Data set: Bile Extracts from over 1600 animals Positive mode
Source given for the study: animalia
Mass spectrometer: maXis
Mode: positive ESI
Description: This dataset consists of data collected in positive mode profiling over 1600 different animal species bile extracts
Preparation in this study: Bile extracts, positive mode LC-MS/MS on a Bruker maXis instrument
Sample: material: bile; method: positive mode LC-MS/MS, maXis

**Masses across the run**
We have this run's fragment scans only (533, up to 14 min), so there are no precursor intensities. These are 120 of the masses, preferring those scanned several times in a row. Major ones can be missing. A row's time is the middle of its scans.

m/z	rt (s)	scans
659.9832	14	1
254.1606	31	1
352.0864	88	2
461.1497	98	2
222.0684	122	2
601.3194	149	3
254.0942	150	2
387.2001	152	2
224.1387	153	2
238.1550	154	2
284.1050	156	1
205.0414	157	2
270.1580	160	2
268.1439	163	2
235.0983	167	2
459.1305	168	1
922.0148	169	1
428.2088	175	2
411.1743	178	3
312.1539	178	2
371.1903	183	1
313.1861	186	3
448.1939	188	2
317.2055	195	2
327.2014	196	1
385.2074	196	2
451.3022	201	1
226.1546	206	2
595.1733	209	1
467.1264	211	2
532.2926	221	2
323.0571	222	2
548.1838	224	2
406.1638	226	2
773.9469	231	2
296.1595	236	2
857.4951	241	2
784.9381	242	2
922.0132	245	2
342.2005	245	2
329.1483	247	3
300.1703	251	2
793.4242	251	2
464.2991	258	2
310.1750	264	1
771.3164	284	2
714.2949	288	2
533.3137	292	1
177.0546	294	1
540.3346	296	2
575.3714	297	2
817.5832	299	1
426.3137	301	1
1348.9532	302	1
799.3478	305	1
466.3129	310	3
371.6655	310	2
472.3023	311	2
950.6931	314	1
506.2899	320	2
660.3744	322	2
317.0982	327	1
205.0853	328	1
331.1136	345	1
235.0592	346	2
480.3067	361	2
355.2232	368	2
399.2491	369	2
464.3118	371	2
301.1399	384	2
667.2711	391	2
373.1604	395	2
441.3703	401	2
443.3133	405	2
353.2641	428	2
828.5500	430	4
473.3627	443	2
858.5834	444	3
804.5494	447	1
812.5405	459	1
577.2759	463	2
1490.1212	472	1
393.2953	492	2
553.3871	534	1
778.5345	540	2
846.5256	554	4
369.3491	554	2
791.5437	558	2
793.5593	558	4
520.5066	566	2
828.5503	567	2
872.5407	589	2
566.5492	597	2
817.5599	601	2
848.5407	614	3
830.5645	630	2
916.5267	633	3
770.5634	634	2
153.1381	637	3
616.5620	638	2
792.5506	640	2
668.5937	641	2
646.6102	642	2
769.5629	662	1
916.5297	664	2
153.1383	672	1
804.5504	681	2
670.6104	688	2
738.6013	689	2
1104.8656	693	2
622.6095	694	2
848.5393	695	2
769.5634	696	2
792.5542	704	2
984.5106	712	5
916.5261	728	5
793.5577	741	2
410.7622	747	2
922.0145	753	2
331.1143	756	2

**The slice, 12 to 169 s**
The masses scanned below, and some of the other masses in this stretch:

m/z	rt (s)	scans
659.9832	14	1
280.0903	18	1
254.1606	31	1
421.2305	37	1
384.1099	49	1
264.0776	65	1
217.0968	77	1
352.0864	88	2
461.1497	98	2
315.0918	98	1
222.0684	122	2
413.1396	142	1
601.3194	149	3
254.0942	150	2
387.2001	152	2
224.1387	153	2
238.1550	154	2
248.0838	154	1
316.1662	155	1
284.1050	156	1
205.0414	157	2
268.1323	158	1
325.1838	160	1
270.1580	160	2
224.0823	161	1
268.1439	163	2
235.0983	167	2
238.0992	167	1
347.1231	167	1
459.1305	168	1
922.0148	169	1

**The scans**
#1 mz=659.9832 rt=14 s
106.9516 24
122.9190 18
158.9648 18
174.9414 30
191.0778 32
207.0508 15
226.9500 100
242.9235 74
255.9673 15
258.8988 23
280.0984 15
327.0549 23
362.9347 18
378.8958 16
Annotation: Likely inorganic or metal-containing ion.

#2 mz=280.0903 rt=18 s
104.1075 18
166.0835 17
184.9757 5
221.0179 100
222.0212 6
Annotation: Tentatively Glycero-3-phosphocholine, C[N+](C)(C)CCOP(=O)([O-])OCC(O)CO (C8H20NO6P, [M+Na]+). This scan alone may not settle the call.
Peak assignments:
- 221.0179: C5H11NaO6P+ (C3H9N lost)
- 104.1075: C5H14NO+ (C3H6NaO5P lost)
Chance of each structure for C8H20NO6P [M+Na]+:
- 0.54 Glycero-3-phosphocholine, C[N+](C)(C)CCOP(=O)([O-])OCC(O)CO
- 0.10 beta-glycerylphosphocholine, C[N+](C)(C)CCOP(=O)([O-])OC(CO)CO
- 0.36 other

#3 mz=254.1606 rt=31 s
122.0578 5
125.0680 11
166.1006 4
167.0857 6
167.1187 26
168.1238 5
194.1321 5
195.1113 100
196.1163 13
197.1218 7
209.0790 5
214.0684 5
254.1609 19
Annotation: [M+H]+ of C11H19N5O2; a weak lead is Verpacamide A, NC(N)=NCCCC1NC(=O)C2CCCN2C1=O or something close to it. This scan alone may not settle the call.
Peak assignments:
- 254.1609: C11H20N5O2+ (precursor)
- 195.1113: C10H15N2O2+ (CH5N3 lost)

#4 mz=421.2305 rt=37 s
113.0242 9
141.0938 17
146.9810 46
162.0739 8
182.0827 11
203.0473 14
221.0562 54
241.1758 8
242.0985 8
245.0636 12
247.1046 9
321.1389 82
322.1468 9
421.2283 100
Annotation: Ion formula C18H39NaO7P+; adduct and structure open.

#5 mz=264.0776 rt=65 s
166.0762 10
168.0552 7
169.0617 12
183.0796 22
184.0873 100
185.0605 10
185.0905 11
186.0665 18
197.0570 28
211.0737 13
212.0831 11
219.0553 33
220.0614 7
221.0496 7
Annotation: Likely formula C14H14ClNO2 ([M+H]+, ion C14H15ClNO2+).

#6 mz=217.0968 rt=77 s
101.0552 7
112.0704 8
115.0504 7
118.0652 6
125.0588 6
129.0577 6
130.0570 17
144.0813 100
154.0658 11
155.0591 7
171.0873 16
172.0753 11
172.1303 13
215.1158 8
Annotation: Likely formula C12H12N2O2 ([M+H]+, ion C12H13N2O2+).

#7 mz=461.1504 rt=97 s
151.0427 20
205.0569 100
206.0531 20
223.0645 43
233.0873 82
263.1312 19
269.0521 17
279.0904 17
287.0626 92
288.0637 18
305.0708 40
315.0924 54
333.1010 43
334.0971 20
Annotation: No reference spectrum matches. No confident formula. Neutral losses: C6H10O4 to 315.0924.

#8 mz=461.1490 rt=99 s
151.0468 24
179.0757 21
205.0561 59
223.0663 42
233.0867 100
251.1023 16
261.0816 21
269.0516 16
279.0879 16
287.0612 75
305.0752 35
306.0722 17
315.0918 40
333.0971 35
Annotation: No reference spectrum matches. Tentative formulas, best first: C17H25N4O11+, score 0.10. Neutral losses: C6H10O4 to 315.0918.

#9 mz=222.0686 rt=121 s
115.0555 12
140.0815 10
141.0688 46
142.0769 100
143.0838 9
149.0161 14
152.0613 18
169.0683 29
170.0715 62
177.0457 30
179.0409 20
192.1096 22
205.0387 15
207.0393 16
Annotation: Ion formula C12H13ClNO+; adduct and structure open.

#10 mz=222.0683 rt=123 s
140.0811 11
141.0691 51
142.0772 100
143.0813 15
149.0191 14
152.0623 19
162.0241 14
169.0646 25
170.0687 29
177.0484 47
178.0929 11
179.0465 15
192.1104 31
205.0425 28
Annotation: Ion formula C12H13ClNO+; adduct and structure open. This scan alone may not settle the call.

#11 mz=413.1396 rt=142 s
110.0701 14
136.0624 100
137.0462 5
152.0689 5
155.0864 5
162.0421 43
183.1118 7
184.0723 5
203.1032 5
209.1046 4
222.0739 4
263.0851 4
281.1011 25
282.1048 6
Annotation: Likely N6-Threonylcarbamoyladenosine, CC(O)C(NC(=O)Nc1ncnc2c1ncn2C1OC(CO)C(O)C1O)C(=O)O (C15H20N6O8, [M+H]+). Likely class: Purine nucleosides.
Peak assignments:
- 203.1032: C9H11N6+
- 183.1118: C9H15N2O2+
- 162.0421: C8H6N2O2+•
- 136.0624: C7H8N2O+•
- 110.0701: C5H8N3+
Chance of each structure for C15H20N6O8 [M+H]+:
- 0.78 N6-Threonylcarbamoyladenosine, CC(O)C(NC(=O)Nc1ncnc2c1ncn2C1OC(CO)C(O)C1O)C(=O)O
- 0.22 other

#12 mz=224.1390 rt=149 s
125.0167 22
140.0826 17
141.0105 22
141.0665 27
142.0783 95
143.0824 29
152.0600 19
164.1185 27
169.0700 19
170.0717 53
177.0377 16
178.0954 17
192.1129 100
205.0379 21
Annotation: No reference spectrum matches. No confident formula. Neutral losses: CH4O to 192.1129, C2H4O2 to 164.1185.

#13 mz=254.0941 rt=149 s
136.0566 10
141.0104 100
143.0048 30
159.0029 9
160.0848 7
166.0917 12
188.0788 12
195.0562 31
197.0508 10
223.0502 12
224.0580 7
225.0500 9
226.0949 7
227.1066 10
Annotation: Tentative composition C13H17ClNO2+.
Peak assignments:
- 223.0502: C12H12ClO2+ (CH5N lost)
- 195.0562: C11H12ClO+ (C2H5NO lost)
- 141.0104: C7H6ClO+ (C6H11NO lost)

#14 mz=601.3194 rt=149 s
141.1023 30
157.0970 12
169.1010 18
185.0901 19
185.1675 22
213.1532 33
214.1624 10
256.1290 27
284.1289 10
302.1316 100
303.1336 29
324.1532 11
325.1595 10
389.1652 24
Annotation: Likely formula C26H44N6O10 ([M+H]+, ion C26H45N6O10+). Likely class: Polypeptides.
Peak assignments:
- 389.1652: C15H25N4O8+
- 324.1532: C15H22N3O5+
- 284.1289: C20H16N2+•
- 256.1290: C11H18N3O4+
- 185.0901: C6H11N5O2+•
- 169.1010: C13H13+
- 157.0970: C7H13N2O2+
- 141.1023: C7H13N2O+

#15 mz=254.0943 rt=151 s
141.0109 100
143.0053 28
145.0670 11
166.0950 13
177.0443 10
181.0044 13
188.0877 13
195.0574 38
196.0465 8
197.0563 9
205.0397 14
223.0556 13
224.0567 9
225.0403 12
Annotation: Tentative composition C13H17ClNO2+.

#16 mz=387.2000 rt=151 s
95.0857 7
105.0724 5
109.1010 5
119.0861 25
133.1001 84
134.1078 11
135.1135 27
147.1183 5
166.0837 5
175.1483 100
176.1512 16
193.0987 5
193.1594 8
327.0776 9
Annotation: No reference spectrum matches. No confident formula. Fragments with one fitting formula: 133.1001 C10H13+, 95.0857 C7H11+.

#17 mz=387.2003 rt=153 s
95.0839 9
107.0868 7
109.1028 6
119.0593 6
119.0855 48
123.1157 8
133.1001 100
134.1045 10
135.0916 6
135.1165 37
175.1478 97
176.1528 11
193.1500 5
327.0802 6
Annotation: Likely formula C19H30O8 ([M+H]+, ion C19H31O8+).
Peak assignments:
- 175.1478: C13H19+
- 135.1165: C10H15+
- 133.1001: C10H13+
- 123.1157: C9H15+
- 119.0855: C9H11+

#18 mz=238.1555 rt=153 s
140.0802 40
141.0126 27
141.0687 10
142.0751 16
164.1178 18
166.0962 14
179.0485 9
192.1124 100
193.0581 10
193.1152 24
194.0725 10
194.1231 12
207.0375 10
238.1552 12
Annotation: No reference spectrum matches. No confident formula. Fragments with one fitting formula: 166.0962 C8H12N3O+.

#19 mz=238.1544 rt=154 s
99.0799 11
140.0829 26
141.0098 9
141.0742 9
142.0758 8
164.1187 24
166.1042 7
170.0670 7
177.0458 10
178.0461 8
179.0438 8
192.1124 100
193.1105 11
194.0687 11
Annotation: Tentative composition C12H20N3O2+.
Peak assignments:
- 192.1124: C10H14N3O+ (C2H6O lost)
- 164.1187: C11H16O+•
- 99.0799: C6H11O+ (C6H9N3O lost)

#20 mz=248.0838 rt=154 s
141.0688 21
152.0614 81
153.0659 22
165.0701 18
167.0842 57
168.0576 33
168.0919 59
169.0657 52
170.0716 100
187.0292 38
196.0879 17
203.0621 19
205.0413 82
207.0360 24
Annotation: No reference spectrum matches. Tentative formulas, best first: C14H15ClNO+, score 0.30; C12H14N3OS+, score 0.20. Neutral losses: CH3NO to 203.0621. Fragments with one fitting formula: 165.0701 C13H9+, 141.0688 C11H9+.

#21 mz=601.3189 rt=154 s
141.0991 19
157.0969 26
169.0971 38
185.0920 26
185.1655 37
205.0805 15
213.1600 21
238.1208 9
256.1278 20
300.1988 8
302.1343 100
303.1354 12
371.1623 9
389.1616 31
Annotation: Likely formula C26H44N6O10 ([M+H]+, ion C26H45N6O10+). Likely class: Polypeptides.
Peak assignments:
- 389.1616: C10H25N6O10+
- 302.1343: C12H20N3O6+
- 256.1278: C11H18N3O4+
- 238.1208: C16H16NO+
- 213.1600: C11H21N2O2+
- 205.0805: C7H13N2O5+
- 185.0920: C8H13N2O3+
- 169.0971: C8H13N2O2+
- 157.0969: C7H13N2O2+

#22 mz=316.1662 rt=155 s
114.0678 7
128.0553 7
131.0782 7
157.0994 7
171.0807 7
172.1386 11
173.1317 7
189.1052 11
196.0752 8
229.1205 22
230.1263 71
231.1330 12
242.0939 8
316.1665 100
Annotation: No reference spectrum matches. No confident formula. Fragments with one fitting formula: 173.1317 C13H17+.

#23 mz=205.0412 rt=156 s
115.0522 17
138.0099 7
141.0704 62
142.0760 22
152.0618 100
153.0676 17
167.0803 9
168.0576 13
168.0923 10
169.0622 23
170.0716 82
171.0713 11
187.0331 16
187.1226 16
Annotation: Likely formula C12H9ClO ([M+H]+, ion C12H10ClO+).

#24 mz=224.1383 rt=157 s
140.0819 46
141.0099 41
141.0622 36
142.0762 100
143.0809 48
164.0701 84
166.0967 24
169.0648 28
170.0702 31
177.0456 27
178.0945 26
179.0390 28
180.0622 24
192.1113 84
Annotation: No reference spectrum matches. Tentative formulas, best first: C11H18N3O2+, score 0.13. Neutral losses: CH4O to 192.1113.

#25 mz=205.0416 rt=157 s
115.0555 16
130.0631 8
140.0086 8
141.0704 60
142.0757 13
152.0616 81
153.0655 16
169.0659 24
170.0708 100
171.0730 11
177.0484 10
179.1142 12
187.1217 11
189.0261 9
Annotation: Tentative composition C12H10ClO+. The call may need more than this one scan.

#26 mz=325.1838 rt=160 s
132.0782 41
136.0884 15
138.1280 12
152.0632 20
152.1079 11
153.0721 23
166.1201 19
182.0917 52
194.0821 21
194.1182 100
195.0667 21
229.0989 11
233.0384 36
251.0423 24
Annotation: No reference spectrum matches. No confident formula. Fragments with one fitting formula: 138.1280 C9H16N+.

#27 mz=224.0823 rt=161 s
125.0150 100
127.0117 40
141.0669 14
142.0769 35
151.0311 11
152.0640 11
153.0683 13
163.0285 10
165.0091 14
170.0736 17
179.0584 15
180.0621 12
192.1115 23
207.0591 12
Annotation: Ion formula C12H15ClNO+; adduct and structure open. Likely class: Benzene and substituted derivatives. This scan alone may not settle the call.
Peak assignments:
- 165.0091: C9H6ClO+ (C3H9N lost)
- 151.0311: C9H8Cl+ (C3H7NO lost)
- 142.0769: C11H10+•
- 125.0150: C7H6Cl+ (C5H9NO lost)

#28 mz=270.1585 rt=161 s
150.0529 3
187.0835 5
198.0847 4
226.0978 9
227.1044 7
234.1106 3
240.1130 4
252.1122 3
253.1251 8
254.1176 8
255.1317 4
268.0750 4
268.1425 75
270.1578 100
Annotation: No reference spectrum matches. Tentative formulas, best first: C16H20N3O+, score 0.28.

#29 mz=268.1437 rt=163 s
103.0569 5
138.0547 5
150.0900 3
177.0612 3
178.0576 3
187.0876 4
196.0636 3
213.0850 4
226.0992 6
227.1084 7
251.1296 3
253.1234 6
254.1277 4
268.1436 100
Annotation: Tentative composition C16H18N3O+. This scan alone may not settle the call.

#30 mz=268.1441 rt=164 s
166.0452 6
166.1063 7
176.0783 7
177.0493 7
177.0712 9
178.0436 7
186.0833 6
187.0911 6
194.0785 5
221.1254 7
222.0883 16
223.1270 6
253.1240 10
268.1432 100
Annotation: Tentative composition C16H18N3O+. This scan alone may not settle the call.

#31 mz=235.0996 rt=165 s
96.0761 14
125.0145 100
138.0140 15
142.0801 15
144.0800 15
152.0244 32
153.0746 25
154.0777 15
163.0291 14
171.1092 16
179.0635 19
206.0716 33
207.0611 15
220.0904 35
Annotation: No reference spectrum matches. No confident formula. Fragments with one fitting formula: 144.0800 C10H10N+.

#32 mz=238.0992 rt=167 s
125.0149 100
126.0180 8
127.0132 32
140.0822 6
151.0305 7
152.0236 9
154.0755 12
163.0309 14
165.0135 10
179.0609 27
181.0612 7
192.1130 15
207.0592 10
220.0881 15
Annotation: Tentatively Ketamine, CNC1(c2ccccc2Cl)CCCCC1=O (C13H16ClNO, [M+H]+). Likely class: Benzene and substituted derivatives.
Peak assignments:
- 220.0881: C13H15ClN+ (H2O lost)
- 179.0609: C11H12Cl+ (C2H5NO lost)
- 163.0309: C10H8Cl+ (C3H9NO lost)
- 151.0305: C9H8Cl+ (C4H9NO lost)
- 125.0149: C7H6Cl+ (C6H11NO lost)
Chance of each structure for C13H16ClNO [M+H]+:
- 0.63 Ketamine, CNC1(c2ccccc2Cl)CCCCC1=O
- 0.16 1-(2-chlorophenyl)-2-methyliminocyclohexan-1-ol, CN=C1CCCCC1(O)c1ccccc1Cl
- 0.04 2-(2-chlorophenyl)-3-(methylamino)cyclohexan-1-one, CNC1CCCC(=O)C1c1ccccc1Cl
- 0.17 other

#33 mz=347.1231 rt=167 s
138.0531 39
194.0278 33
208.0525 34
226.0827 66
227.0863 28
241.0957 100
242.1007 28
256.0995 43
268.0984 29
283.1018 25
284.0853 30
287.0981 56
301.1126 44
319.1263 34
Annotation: Tentative composition C17H19N2O6+.

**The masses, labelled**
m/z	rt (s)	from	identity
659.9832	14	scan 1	probably an inorganic or metal-containing ion
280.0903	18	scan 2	tentatively Glycero-3-phosphocholine, C8H20NO6P [M+Na]+
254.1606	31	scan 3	tentatively Verpacamide A or an isomer, C11H19N5O2 [M+H]+
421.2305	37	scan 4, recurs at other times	probably C18H39NaO7P+ (perhaps background, or a peak's tail)
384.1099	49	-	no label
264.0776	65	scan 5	probably C14H14ClNO2 [M+H]+
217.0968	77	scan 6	probably C12H12N2O2 [M+H]+
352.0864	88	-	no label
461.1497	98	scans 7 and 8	no label
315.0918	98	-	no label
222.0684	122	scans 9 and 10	probably C12H13ClNO+
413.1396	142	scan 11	likely N6-Threonylcarbamoyladenosine, C15H20N6O8 [M+H]+
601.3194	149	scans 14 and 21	probably C26H44N6O10 [M+H]+
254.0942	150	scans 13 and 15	tentatively C13H17ClNO2+
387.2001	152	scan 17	probably C19H30O8 [M+H]+
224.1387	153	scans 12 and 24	no label
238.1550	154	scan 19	tentatively C12H20N3O2+
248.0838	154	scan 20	no label
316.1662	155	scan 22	no label
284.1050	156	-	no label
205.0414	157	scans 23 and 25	probably C12H9ClO [M+H]+
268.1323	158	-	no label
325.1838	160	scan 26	no label
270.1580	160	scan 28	no label
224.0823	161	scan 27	probably C12H15ClNO+
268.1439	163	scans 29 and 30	tentatively C16H18N3O+
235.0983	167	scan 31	no label
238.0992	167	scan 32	tentatively Ketamine, C13H16ClNO [M+H]+
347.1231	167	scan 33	tentatively C17H19N2O6+
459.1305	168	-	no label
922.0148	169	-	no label